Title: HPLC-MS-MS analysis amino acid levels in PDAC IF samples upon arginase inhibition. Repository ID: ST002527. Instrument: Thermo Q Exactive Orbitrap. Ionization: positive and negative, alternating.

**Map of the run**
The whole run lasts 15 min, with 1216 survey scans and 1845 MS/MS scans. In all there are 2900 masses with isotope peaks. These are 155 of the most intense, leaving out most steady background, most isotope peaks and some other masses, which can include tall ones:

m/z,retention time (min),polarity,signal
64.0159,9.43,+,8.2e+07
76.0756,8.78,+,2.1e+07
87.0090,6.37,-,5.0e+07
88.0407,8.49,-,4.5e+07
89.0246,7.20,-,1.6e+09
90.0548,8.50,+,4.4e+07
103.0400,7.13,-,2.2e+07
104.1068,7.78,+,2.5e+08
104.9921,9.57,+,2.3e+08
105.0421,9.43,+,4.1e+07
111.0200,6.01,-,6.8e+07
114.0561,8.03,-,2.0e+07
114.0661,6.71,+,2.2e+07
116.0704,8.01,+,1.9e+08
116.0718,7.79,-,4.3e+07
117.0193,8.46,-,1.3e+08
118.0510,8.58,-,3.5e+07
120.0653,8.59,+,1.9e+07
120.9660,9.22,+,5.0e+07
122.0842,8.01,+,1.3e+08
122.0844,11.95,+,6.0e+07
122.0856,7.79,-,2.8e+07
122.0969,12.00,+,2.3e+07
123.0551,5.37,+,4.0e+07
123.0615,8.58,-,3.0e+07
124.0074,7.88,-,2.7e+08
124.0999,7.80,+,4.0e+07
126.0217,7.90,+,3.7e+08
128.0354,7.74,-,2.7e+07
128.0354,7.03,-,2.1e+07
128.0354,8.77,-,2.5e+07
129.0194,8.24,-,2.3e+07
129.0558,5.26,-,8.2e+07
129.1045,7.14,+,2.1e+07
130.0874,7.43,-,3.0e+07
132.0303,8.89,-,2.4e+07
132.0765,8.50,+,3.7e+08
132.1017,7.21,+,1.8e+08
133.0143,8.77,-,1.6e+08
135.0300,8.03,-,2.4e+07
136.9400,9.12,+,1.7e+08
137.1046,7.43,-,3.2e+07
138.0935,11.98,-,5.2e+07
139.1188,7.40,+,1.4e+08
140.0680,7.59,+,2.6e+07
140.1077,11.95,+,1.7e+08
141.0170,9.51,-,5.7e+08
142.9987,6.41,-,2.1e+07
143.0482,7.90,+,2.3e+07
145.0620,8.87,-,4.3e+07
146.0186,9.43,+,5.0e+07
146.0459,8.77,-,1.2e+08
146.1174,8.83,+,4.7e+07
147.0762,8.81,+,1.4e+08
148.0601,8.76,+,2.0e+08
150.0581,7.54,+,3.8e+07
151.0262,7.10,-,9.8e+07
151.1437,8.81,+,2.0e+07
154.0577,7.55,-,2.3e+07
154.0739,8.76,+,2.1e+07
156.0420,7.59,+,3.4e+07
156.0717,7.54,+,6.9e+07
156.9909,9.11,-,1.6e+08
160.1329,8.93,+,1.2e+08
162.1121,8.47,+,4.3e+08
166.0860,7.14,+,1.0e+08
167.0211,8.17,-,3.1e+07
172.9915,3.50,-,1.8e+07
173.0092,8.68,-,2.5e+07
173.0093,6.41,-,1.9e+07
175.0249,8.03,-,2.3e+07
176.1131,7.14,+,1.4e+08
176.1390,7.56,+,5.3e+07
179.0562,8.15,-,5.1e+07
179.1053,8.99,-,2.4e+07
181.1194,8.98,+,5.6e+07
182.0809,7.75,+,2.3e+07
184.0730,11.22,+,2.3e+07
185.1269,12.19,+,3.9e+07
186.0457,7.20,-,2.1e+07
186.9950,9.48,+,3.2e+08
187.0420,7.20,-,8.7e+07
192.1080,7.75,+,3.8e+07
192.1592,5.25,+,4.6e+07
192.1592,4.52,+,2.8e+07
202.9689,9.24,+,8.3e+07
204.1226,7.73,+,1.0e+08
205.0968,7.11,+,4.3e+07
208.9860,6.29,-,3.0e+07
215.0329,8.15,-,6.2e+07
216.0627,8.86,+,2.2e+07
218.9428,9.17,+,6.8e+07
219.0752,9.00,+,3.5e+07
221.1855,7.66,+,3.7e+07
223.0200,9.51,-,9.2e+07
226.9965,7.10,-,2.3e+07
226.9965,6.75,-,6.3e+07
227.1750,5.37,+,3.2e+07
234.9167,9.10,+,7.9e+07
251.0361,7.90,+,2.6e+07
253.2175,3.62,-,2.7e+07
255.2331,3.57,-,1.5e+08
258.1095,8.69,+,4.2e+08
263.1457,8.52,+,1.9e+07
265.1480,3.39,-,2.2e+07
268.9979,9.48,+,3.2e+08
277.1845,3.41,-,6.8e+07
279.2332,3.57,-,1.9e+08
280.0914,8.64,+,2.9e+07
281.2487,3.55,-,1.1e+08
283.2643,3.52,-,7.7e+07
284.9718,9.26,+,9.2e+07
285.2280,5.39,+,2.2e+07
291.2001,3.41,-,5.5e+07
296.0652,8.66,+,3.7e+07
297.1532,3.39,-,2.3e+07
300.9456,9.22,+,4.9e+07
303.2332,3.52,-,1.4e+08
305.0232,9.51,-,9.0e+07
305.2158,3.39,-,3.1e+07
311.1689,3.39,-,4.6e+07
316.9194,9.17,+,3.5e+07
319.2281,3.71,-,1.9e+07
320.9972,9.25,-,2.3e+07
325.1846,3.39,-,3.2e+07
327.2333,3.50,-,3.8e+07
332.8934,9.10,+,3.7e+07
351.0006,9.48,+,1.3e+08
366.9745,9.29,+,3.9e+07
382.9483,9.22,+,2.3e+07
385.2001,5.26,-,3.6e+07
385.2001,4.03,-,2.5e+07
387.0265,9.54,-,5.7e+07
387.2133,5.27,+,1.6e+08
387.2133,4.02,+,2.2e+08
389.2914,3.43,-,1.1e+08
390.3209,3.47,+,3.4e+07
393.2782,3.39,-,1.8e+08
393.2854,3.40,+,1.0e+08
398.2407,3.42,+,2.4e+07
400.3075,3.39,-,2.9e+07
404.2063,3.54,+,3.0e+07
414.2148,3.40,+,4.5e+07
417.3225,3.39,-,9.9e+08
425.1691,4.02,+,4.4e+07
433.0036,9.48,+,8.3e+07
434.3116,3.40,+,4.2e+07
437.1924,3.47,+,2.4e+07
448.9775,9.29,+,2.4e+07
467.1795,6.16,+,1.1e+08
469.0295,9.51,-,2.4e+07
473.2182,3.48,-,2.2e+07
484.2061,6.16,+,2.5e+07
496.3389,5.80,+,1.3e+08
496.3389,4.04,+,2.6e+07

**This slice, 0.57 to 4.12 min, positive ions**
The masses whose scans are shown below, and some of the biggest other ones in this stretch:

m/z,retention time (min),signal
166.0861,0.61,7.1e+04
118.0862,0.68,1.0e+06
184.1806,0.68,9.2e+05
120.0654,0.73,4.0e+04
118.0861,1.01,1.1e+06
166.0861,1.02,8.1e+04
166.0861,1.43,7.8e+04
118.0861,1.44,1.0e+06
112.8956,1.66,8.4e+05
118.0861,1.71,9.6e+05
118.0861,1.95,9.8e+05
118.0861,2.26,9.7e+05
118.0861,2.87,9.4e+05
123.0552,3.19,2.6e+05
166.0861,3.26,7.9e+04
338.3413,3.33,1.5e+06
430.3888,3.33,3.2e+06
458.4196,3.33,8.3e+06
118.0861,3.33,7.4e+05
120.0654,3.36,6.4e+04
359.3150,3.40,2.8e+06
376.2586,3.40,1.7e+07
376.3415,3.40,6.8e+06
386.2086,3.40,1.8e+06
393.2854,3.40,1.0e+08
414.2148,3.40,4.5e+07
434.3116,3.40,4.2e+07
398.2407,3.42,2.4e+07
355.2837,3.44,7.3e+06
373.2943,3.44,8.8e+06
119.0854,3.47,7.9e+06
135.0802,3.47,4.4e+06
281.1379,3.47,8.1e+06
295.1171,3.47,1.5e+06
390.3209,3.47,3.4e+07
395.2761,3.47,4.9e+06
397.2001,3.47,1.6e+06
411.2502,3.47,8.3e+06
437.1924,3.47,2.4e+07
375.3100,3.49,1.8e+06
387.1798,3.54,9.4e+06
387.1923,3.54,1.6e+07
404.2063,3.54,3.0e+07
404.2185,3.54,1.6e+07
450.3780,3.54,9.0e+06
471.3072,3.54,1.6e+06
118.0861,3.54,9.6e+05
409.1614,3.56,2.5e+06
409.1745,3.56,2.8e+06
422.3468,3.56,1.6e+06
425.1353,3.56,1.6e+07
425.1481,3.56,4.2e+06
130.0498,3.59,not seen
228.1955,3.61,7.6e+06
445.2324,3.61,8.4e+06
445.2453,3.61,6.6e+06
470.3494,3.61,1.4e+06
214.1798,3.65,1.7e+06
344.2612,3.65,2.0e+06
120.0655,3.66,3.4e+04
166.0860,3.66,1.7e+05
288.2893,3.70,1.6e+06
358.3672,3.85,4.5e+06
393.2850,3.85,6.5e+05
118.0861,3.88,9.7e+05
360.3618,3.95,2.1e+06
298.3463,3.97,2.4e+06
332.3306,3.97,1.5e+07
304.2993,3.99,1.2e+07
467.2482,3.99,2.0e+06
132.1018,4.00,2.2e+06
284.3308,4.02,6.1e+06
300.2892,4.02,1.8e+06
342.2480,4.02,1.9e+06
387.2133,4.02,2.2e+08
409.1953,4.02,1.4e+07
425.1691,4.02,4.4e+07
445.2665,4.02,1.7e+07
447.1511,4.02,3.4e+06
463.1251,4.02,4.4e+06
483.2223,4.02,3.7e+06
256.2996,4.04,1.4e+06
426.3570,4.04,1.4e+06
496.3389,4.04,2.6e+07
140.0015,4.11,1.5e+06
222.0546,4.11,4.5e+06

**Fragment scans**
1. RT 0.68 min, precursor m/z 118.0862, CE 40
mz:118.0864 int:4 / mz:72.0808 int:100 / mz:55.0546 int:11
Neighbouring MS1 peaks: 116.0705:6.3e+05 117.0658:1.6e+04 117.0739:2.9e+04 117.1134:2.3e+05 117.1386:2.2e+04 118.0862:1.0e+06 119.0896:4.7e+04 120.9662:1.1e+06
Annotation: Ion formula C5H12NO2+; adduct and structure open. Likely class: Carboxylic acids and derivatives.
Peak formulas, by exact mass: 118.0864 C5H12NO2+ precursor; 72.0808 C4H10N+; 55.0546 C4H7+

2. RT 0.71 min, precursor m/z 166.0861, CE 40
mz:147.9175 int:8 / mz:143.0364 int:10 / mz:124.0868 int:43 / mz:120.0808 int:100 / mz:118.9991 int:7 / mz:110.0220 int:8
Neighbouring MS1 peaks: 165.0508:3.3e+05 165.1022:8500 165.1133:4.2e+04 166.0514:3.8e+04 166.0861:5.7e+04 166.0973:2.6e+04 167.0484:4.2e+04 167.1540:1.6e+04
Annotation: C9H12NO2+; most likely C9H11NO2 as [M+H]+. No structure assigned.
Peak formulas, by exact mass: 120.0808 C8H10N+
Candidates for C9H11NO2 [M+H]+, with the chance of each: Phenylalanine, NC(Cc1ccccc1)C(=O)O, p=15%; none of these, p=85%

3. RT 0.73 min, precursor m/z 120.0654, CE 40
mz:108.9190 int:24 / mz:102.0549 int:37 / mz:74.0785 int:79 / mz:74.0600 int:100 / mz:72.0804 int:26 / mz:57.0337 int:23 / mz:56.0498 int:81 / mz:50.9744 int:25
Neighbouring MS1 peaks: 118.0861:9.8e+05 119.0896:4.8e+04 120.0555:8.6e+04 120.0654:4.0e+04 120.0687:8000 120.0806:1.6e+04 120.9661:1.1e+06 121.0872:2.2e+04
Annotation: Losses from the precursor: H2O to 102.0549, CH2O2 to 74.0600, CH2O2 + H2O to 56.0498. Low-mass fragments fit 102.0549 C4H8NO2+, 74.0600 C3H8NO+, 72.0804 C4H10N+, 57.0337 C3H5O+, 56.0498 C3H6N+. The spectrum may be mixed.

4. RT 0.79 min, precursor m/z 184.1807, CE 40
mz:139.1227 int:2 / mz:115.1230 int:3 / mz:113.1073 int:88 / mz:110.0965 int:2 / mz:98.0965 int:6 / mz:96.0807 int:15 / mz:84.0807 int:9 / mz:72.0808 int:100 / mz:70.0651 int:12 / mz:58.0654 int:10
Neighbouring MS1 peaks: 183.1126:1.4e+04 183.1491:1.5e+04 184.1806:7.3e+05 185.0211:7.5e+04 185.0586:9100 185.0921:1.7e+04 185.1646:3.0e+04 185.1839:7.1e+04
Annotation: Ion formula C10H22N3+; adduct and structure open.
Peak formulas, by exact mass: 113.1073 C6H13N2+; 98.0965 C6H12N+; 96.0807 C6H10N+; 84.0807 C5H10N+; 72.0808 C4H10N+; 70.0651 C4H8N+; 58.0654 C3H8N+

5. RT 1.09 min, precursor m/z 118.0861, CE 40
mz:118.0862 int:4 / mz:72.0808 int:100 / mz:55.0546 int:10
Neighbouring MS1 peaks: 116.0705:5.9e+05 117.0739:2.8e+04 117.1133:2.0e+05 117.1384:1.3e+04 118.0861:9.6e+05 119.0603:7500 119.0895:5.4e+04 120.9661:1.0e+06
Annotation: Ion formula C5H12NO2+; adduct and structure open. Likely class: Carboxylic acids and derivatives.
Peak formulas, by exact mass: 118.0862 C5H12NO2+ precursor; 72.0808 C4H10N+; 55.0546 C4H7+

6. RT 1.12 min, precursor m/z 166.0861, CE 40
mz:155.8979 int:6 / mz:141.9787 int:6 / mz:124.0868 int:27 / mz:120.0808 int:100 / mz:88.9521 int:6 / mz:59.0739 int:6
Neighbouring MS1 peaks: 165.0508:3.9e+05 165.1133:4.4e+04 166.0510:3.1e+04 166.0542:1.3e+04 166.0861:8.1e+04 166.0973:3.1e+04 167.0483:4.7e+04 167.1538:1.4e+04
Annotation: C9H12NO2+; most likely C9H11NO2 as [M+H]+. No structure assigned.
Peak formulas, by exact mass: 120.0808 C8H10N+
Candidates for C9H11NO2 [M+H]+, with the chance of each: Phenylalanine, NC(Cc1ccccc1)C(=O)O, p=18%; none of these, p=82%

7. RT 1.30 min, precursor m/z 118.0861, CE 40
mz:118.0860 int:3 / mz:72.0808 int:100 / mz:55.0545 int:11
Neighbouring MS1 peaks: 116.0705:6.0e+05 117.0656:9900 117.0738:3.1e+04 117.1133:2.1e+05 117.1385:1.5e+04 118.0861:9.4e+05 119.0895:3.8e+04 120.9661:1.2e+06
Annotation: Ion formula C5H12NO2+; adduct and structure open. Likely class: Carboxylic acids and derivatives.
Peak formulas, by exact mass: 118.0860 C5H12NO2+ precursor; 72.0808 C4H10N+; 55.0545 C4H7+

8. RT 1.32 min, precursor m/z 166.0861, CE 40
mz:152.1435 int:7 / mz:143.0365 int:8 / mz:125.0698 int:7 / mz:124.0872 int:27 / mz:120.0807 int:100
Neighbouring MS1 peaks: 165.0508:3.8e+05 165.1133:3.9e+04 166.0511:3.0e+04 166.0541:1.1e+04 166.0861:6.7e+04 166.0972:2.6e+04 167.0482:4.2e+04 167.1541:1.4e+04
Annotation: C9H12NO2+; most likely C9H11NO2 as [M+H]+. No structure assigned.
Peak formulas, by exact mass: 120.0807 C8H10N+
Candidates for C9H11NO2 [M+H]+, with the chance of each: Phenylalanine, NC(Cc1ccccc1)C(=O)O, p=27%; none of these, p=73%

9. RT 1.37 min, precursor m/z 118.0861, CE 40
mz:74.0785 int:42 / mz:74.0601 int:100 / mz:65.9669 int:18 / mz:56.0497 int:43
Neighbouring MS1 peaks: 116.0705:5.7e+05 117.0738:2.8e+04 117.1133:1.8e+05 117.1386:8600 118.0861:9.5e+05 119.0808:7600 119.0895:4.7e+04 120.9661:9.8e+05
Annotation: Ion formula C5H12NO2+; adduct and structure open.
Peak formulas, by exact mass: 74.0601 C3H8NO+; 56.0497 C3H6N+

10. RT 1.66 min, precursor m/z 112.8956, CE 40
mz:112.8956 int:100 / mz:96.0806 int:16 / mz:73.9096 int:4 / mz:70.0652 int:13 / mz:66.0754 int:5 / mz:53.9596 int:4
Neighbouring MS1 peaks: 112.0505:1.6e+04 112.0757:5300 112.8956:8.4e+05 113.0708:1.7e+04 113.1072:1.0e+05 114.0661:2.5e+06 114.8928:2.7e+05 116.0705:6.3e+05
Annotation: No annotation.

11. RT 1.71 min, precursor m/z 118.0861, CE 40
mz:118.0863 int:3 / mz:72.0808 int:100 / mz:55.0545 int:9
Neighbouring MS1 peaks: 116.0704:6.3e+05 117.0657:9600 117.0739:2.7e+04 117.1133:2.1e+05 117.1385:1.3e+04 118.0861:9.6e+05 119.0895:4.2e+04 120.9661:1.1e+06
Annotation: Ion formula C5H12NO2+; adduct and structure open. Likely class: Carboxylic acids and derivatives.
Peak formulas, by exact mass: 118.0863 C5H12NO2+ precursor; 72.0808 C4H10N+; 55.0545 C4H7+

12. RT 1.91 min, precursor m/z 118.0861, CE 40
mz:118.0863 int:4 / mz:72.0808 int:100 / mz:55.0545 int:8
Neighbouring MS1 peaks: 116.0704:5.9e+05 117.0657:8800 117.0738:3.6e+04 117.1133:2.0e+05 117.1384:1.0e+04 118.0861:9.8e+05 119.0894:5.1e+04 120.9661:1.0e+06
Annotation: Ion formula C5H12NO2+; adduct and structure open. Likely class: Carboxylic acids and derivatives.
Peak formulas, by exact mass: 118.0863 C5H12NO2+ precursor; 72.0808 C4H10N+; 55.0545 C4H7+

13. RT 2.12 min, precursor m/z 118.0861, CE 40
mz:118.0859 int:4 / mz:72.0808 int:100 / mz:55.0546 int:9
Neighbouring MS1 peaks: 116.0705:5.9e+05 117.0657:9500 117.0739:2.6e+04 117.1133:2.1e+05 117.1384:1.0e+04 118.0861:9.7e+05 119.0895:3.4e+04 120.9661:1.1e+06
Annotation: Ion formula C5H12NO2+; adduct and structure open. Likely class: Carboxylic acids and derivatives.
Peak formulas, by exact mass: 118.0859 C5H12NO2+ precursor; 72.0808 C4H10N+; 55.0546 C4H7+

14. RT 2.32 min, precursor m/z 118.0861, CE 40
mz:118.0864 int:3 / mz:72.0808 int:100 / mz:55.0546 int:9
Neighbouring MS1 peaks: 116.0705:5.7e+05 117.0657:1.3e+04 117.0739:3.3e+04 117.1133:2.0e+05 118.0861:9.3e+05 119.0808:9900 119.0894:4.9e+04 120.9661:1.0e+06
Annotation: Ion formula C5H12NO2+; adduct and structure open. Likely class: Carboxylic acids and derivatives.
Peak formulas, by exact mass: 118.0864 C5H12NO2+ precursor; 72.0808 C4H10N+; 55.0546 C4H7+

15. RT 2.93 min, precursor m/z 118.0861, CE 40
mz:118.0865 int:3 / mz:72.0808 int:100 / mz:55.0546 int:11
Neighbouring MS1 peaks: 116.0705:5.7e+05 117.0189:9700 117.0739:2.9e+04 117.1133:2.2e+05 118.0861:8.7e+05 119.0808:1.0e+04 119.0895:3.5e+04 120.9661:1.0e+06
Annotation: Ion formula C5H12NO2+; adduct and structure open. Likely class: Carboxylic acids and derivatives.
Peak formulas, by exact mass: 118.0865 C5H12NO2+ precursor; 72.0808 C4H10N+; 55.0546 C4H7+

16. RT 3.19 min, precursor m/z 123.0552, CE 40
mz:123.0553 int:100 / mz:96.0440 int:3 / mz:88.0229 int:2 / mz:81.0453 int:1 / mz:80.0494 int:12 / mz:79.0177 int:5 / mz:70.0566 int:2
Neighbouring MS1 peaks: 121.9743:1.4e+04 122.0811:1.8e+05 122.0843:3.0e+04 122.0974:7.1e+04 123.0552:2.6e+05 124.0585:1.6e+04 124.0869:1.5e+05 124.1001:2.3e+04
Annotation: [M+H]+ of C6H6N2O; best candidate, uncertain: Nicotinamide, NC(=O)c1cccnc1. Likely class: Pyridines and derivatives.
Peak formulas, by exact mass: 123.0553 C6H7N2O+ precursor; 96.0440 C5H6NO+; 81.0453 C4H5N2+; 80.0494 C5H6N+; 79.0177 C5H3O+
Candidates for C6H6N2O [M+H]+, with the chance of each: Nicotinamide, NC(=O)c1cccnc1, p=63%; Isonicotinamide, NC(=O)c1ccncc1, p=8%; none of these, p=29%

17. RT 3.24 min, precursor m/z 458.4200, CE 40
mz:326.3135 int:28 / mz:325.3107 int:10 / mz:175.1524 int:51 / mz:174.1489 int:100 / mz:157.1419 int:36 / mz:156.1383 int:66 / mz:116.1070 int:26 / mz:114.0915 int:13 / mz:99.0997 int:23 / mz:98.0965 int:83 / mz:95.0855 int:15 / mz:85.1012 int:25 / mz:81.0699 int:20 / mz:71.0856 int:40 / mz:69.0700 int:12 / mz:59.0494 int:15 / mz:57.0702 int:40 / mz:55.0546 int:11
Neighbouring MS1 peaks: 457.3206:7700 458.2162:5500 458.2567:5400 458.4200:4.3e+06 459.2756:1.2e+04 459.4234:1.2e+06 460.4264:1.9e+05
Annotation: C27H56NO4+; most likely C27H55NO4 as [M+H]+. No structure assigned. Likely class: Fatty Acyls.
Peak formulas, by exact mass: 325.3107 C21H41O2+; 174.1489 C9H20NO2+; 156.1383 C9H18NO+; 116.1070 C6H14NO+; 114.0915 C6H12NO+; 98.0965 C6H12N+; 95.0855 C7H11+; 85.1012 C6H13+; 81.0699 C6H9+; 71.0856 C5H11+; 69.0700 C5H9+; 59.0494 C3H7O+; 57.0702 C4H9+; 55.0546 C4H7+

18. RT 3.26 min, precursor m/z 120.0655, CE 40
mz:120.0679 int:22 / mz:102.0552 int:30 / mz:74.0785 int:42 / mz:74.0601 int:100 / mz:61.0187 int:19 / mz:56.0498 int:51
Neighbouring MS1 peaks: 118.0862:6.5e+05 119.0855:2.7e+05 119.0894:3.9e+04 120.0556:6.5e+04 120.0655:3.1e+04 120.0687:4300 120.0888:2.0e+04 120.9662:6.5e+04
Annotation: C4H10NO3+; most likely C4H9NO3 as [M+H]+. No structure assigned. Likely class: Carboxylic acids and derivatives.
Peak formulas, by exact mass: 102.0552 C4H8NO2+; 74.0601 C3H8NO+; 56.0498 C3H6N+
Candidates for C4H9NO3 [M+H]+, with the chance of each: threonine, CC(O)C(N)C(=O)O, p=21%; Homoserine, NC(CCO)C(=O)O, p=20%; O=C(O)CNCCO, p=5%; N-Methylserine, CNC(CO)C(=O)O, p=3%; none of these, p=51%

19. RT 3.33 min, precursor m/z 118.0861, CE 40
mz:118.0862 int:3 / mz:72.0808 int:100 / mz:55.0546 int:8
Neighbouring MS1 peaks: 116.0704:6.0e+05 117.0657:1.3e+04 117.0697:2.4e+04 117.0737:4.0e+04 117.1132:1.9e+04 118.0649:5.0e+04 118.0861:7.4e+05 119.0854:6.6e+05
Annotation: Ion formula C5H12NO2+; adduct and structure open. Likely class: Carboxylic acids and derivatives.
Peak formulas, by exact mass: 118.0862 C5H12NO2+ precursor; 72.0808 C4H10N+; 55.0546 C4H7+

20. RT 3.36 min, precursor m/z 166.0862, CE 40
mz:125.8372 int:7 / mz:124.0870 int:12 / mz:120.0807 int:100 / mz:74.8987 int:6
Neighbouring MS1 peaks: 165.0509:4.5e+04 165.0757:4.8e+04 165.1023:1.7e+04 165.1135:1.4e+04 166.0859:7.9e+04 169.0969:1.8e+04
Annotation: C9H12NO2+; most likely C9H11NO2 as [M+H]+. No structure assigned.
Peak formulas, by exact mass: 120.0807 C8H10N+
Candidates for C9H11NO2 [M+H]+, with the chance of each: Phenylalanine, NC(Cc1ccccc1)C(=O)O, p=27%; none of these, p=73%

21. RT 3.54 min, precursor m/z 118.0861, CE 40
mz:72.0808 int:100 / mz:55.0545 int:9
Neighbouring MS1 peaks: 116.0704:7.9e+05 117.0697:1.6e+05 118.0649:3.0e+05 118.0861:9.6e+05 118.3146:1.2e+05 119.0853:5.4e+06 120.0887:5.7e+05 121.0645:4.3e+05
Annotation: Ion formula C5H12NO2+; adduct and structure open. Likely class: Carboxylic acids and derivatives.
Peak formulas, by exact mass: 72.0808 C4H10N+; 55.0545 C4H7+

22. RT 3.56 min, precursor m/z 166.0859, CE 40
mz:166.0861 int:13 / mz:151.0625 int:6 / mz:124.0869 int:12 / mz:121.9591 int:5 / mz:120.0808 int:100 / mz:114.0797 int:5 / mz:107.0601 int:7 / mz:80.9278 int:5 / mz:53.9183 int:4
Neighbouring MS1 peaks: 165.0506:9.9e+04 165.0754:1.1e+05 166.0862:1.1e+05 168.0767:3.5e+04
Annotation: C9H12NO2+; most likely C9H11NO2 as [M+H]+. No structure assigned.
Peak formulas, by exact mass: 166.0861 C9H12NO2+ precursor; 120.0808 C8H10N+
Candidates for C9H11NO2 [M+H]+, with the chance of each: Phenylalanine, NC(Cc1ccccc1)C(=O)O, p=30%; none of these, p=70%

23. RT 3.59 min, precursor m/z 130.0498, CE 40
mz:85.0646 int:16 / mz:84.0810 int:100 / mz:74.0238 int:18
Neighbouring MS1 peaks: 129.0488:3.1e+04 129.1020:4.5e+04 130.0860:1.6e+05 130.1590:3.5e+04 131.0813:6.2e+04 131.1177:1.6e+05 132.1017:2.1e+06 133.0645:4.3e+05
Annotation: Best ion formula, uncertain: C5H8NO3+.

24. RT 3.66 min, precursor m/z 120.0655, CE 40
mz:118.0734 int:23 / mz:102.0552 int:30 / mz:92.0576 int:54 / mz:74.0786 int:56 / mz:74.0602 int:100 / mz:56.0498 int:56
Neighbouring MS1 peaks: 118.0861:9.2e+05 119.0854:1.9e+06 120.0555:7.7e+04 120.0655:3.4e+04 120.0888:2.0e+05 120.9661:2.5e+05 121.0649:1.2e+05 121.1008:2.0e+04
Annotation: C4H10NO3+; most likely C4H9NO3 as [M+H]+. No structure assigned. Likely class: Carboxylic acids and derivatives.
Peak formulas, by exact mass: 102.0552 C4H8NO2+; 74.0602 C3H8NO+; 56.0498 C3H6N+
Candidates for C4H9NO3 [M+H]+, with the chance of each: threonine, CC(O)C(N)C(=O)O, p=38%; Homoserine, NC(CCO)C(=O)O, p=9%; O=C(O)CNCCO, p=5%; none of these, p=48%

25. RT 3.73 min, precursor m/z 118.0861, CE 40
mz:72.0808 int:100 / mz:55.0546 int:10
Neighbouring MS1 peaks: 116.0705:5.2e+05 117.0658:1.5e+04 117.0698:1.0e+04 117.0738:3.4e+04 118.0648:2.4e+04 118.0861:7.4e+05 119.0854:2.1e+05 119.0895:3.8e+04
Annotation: Ion formula C5H12NO2+; adduct and structure open. Likely class: Carboxylic acids and derivatives.
Peak formulas, by exact mass: 72.0808 C4H10N+; 55.0546 C4H7+

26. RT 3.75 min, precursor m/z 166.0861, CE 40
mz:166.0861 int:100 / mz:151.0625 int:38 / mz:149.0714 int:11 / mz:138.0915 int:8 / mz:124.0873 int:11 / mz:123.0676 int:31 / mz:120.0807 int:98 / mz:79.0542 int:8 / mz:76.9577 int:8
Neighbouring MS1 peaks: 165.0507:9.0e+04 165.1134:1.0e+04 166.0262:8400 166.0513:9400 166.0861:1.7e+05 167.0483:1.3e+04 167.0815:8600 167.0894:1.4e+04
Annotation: C9H12NO2+; most likely C9H11NO2 as [M+H]+. No structure assigned.
Peak formulas, by exact mass: 166.0861 C9H12NO2+ precursor; 151.0625 C8H9NO2+•; 138.0915 C8H12NO+; 123.0676 C7H9NO+•; 120.0807 C8H10N+; 79.0542 C6H7+
Candidates for C9H11NO2 [M+H]+, with the chance of each: 2-amino-3,5,6-trimethylcyclohexa-2,5-diene-1,4-dione, CC1=C(C)C(=O)C(N)=C(C)C1=O, p=13%; Phenylalanine, NC(Cc1ccccc1)C(=O)O, p=7%; none of these, p=80%

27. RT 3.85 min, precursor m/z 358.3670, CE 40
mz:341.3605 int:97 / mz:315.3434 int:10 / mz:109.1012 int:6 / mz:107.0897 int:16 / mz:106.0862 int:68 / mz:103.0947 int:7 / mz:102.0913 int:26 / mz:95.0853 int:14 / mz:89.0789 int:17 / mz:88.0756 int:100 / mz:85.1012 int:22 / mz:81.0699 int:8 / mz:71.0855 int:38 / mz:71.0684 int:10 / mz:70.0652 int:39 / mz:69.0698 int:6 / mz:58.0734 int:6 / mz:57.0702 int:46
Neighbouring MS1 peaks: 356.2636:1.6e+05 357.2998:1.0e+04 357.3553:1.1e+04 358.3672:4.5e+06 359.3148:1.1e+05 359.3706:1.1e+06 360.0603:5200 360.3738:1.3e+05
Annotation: Ion formula C22H48NO2+; adduct and structure open.
Peak formulas, by exact mass: 109.1012 C8H13+; 95.0853 C7H11+; 85.1012 C6H13+; 81.0699 C6H9+; 71.0855 C5H11+; 69.0698 C5H9+; 57.0702 C4H9+

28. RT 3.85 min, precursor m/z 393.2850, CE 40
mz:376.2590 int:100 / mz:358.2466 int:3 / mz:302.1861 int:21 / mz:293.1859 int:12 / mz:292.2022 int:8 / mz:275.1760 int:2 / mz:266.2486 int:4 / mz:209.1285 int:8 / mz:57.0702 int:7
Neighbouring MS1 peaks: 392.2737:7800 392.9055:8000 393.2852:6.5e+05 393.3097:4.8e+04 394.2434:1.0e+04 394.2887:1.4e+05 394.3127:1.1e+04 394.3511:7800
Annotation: [M+NH4]+ of C21H33N3O3; best candidate, uncertain: CC(C)(C)C(=O)Nc1cc(NC(=O)C(C)(C)C)cc(NC(=O)C(C)(C)C)c1. Likely class: Benzene and substituted derivatives.
Peak formulas, by exact mass: 376.2590 C21H34N3O3+; 293.1859 C16H25N2O3+; 292.2022 C16H26N3O2+; 266.2486 C17H32NO+; 209.1285 C11H17N2O2+; 57.0702 C4H9+
Candidates for C21H33N3O3 [M+NH4]+, with the chance of each: CC(C)(C)C(=O)Nc1cc(NC(=O)C(C)(C)C)cc(NC(=O)C(C)(C)C)c1, p=65%; N-[3,5-bis(2-methylbutanoylamino)phenyl]-2-methylbutanamide, CCC(C)C(=O)Nc1cc(NC(=O)C(C)CC)cc(NC(=O)C(C)CC)c1, p=5%; none of these, p=30%

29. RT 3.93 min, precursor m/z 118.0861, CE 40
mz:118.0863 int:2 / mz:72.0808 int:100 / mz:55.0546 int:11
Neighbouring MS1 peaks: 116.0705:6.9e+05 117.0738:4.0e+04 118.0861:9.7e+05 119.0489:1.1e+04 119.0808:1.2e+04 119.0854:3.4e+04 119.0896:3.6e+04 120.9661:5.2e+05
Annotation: Ion formula C5H12NO2+; adduct and structure open. Likely class: Carboxylic acids and derivatives.
Peak formulas, by exact mass: 118.0863 C5H12NO2+ precursor; 72.0808 C4H10N+; 55.0546 C4H7+

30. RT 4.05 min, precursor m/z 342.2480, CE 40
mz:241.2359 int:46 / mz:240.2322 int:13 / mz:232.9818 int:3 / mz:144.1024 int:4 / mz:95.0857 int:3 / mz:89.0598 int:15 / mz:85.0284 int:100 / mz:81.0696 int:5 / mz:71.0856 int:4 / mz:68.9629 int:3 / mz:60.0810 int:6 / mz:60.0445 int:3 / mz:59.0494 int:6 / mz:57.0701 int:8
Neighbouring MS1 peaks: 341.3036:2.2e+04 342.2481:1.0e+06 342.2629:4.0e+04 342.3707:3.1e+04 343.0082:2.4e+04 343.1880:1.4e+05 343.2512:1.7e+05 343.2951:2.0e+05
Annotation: Best ion formula, uncertain: C15H36NO7+. This spectrum alone may not be enough to confirm it.
Peak formulas, by exact mass: 89.0598 C4H9O2+; 85.0284 C4H5O2+; 81.0696 C6H9+; 71.0856 C5H11+; 59.0494 C3H7O+; 57.0701 C4H9+

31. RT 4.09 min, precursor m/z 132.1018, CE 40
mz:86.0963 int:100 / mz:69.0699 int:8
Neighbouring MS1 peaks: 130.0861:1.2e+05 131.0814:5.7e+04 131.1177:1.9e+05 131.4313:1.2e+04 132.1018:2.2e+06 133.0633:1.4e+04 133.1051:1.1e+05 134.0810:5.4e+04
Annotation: C6H14NO2+; most likely C6H13NO2 as [M+H]+. No structure assigned. Likely class: Carboxylic acids and derivatives.
Peak formulas, by exact mass: 86.0963 C5H12N+; 69.0699 C5H9+
Candidates for C6H13NO2 [M+H]+, with the chance of each: Leucine, CC(C)CC(N)C(=O)O, p=34%; Isoleucine, CCC(C)C(N)C(=O)O, p=8%; Norleucine, CCCCC(N)C(=O)O, p=3%; none of these, p=55%

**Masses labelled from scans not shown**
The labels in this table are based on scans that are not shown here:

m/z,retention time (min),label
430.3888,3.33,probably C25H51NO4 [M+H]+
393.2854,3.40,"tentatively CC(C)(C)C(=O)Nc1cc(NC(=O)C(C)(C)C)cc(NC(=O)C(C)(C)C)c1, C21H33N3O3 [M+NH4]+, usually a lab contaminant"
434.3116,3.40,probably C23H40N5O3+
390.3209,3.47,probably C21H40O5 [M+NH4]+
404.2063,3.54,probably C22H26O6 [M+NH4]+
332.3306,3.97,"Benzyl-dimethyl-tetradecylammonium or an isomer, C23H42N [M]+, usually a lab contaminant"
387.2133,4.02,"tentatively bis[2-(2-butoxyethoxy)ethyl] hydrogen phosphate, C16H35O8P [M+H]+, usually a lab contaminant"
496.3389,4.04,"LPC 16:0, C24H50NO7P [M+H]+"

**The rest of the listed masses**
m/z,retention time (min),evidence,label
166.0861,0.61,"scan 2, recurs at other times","probably C9H11NO2 [M+H]+ (perhaps background, or a peak's tail)"
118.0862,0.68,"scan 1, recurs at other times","C5H12NO2+ (perhaps background, or a peak's tail)"
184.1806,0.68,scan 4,C10H22N3+
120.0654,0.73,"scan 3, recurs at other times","not assigned (perhaps background, or a peak's tail)"
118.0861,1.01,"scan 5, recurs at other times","C5H12NO2+ (perhaps background, or a peak's tail)"
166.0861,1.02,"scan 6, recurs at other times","probably C9H11NO2 [M+H]+ (perhaps background, or a peak's tail)"
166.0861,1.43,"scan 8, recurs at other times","probably C9H11NO2 [M+H]+ (perhaps background, or a peak's tail)"
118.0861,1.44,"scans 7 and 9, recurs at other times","C5H12NO2+ (perhaps background, or a peak's tail)"
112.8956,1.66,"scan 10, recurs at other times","not assigned (perhaps background, or a peak's tail)"
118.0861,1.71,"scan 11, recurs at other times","C5H12NO2+ (perhaps background, or a peak's tail)"
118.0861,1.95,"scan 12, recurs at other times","C5H12NO2+ (perhaps background, or a peak's tail)"
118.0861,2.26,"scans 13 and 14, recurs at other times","C5H12NO2+ (perhaps background, or a peak's tail)"
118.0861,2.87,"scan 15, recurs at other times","C5H12NO2+ (perhaps background, or a peak's tail)"
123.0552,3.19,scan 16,"tentatively Nicotinamide, C6H6N2O [M+H]+"
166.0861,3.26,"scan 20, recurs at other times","probably C9H11NO2 [M+H]+ (perhaps background, or a peak's tail)"
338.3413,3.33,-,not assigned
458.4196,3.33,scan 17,probably C27H55NO4 [M+H]+
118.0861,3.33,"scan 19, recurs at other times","C5H12NO2+ (perhaps background, or a peak's tail)"
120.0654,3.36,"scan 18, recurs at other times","probably C4H9NO3 [M+H]+ (perhaps background, or a peak's tail)"
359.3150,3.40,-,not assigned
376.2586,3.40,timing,"probably [M+H]+ of the molecule that gives 393.2854 (C21H33N3O3), usually a lab contaminant"
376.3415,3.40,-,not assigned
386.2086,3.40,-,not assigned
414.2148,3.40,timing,"probably [M+K]+ of the molecule that gives 393.2854 (C21H33N3O3), usually a lab contaminant"
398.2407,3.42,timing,"probably [M+Na]+ of the molecule that gives 393.2854 (C21H33N3O3), usually a lab contaminant"
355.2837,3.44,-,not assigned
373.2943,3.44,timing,probably [M+H]+ of the molecule that gives 390.3209 (C21H40O5)
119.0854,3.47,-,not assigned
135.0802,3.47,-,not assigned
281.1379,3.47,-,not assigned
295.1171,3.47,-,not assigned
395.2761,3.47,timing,probably [M+Na]+ of the molecule that gives 390.3209 (C21H40O5)
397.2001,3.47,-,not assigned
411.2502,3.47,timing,probably [M+K]+ of the molecule that gives 390.3209 (C21H40O5)
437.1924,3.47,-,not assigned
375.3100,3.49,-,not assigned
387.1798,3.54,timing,probably [M+H]+ of the molecule that gives 404.2063 (C22H26O6)
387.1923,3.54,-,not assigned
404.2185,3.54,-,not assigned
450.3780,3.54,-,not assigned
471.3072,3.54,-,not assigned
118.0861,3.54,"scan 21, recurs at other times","C5H12NO2+ (perhaps background, or a peak's tail)"
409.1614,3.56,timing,probably [M+Na]+ of the molecule that gives 404.2063 (C22H26O6)
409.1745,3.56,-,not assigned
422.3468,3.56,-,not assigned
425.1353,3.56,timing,probably [M+K]+ of the molecule that gives 404.2063 (C22H26O6)
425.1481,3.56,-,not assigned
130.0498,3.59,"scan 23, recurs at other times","tentatively C5H8NO3+ (not in the survey scan, so doubtful) (perhaps background, or a peak's tail)"
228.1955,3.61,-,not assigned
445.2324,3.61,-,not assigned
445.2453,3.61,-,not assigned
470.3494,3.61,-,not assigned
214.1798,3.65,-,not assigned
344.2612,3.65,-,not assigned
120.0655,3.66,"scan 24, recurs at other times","probably C4H9NO3 [M+H]+ (perhaps background, or a peak's tail)"
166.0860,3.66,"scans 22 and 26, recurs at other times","probably C9H11NO2 [M+H]+ (perhaps background, or a peak's tail)"
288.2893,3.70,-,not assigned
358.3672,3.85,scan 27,C22H48NO2+
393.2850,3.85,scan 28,"tentatively CC(C)(C)C(=O)Nc1cc(NC(=O)C(C)(C)C)cc(NC(=O)C(C)(C)C)c1, C21H33N3O3 [M+NH4]+, usually a lab contaminant"
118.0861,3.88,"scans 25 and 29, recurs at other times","C5H12NO2+ (perhaps background, or a peak's tail)"
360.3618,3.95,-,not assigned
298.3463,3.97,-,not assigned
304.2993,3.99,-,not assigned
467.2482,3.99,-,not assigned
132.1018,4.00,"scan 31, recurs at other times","probably C6H13NO2 [M+H]+ (perhaps background, or a peak's tail)"
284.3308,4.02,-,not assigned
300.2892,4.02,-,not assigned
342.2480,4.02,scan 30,"tentatively C15H36NO7+, in a PEG-type series, so probably a contaminant"
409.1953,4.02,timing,"probably [M+Na]+ of the molecule that gives 387.2133 (C16H35O8P), usually a lab contaminant"
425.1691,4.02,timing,"probably [M+K]+ of the molecule that gives 387.2133 (C16H35O8P), usually a lab contaminant"
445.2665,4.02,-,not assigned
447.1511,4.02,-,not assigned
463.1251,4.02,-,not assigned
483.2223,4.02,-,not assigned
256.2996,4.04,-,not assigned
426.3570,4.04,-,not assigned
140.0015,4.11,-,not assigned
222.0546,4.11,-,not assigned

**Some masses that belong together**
- At 3.40 min, 4 masses probably come from one molecule, tentatively CC(C)(C)C(=O)Nc1cc(NC(=O)C(C)(C)C)cc(NC(=O)C(C)(C)C)c1 (C21H33N3O3), usually a lab contaminant: 393.2854 [M+NH4]+, 376.2586 [M+H]+, 398.2407 [M+Na]+ and 414.2148 [M+K]+.
- At 3.47 min, 4 masses probably come from one molecule, C21H40O5: 390.3209 [M+NH4]+, 373.2943 [M+H]+, 395.2761 [M+Na]+ and 411.2502 [M+K]+.
- At 3.54 min, 4 masses probably come from one molecule, C22H26O6: 404.2063 [M+NH4]+, 387.1798 [M+H]+, 409.1614 [M+Na]+ and 425.1353 [M+K]+.
- At 4.02 min, 3 masses probably come from one molecule, tentatively bis[2-(2-butoxyethoxy)ethyl] hydrogen phosphate (C16H35O8P), usually a lab contaminant: 387.2133 [M+H]+, 409.1953 [M+Na]+ and 425.1691 [M+K]+.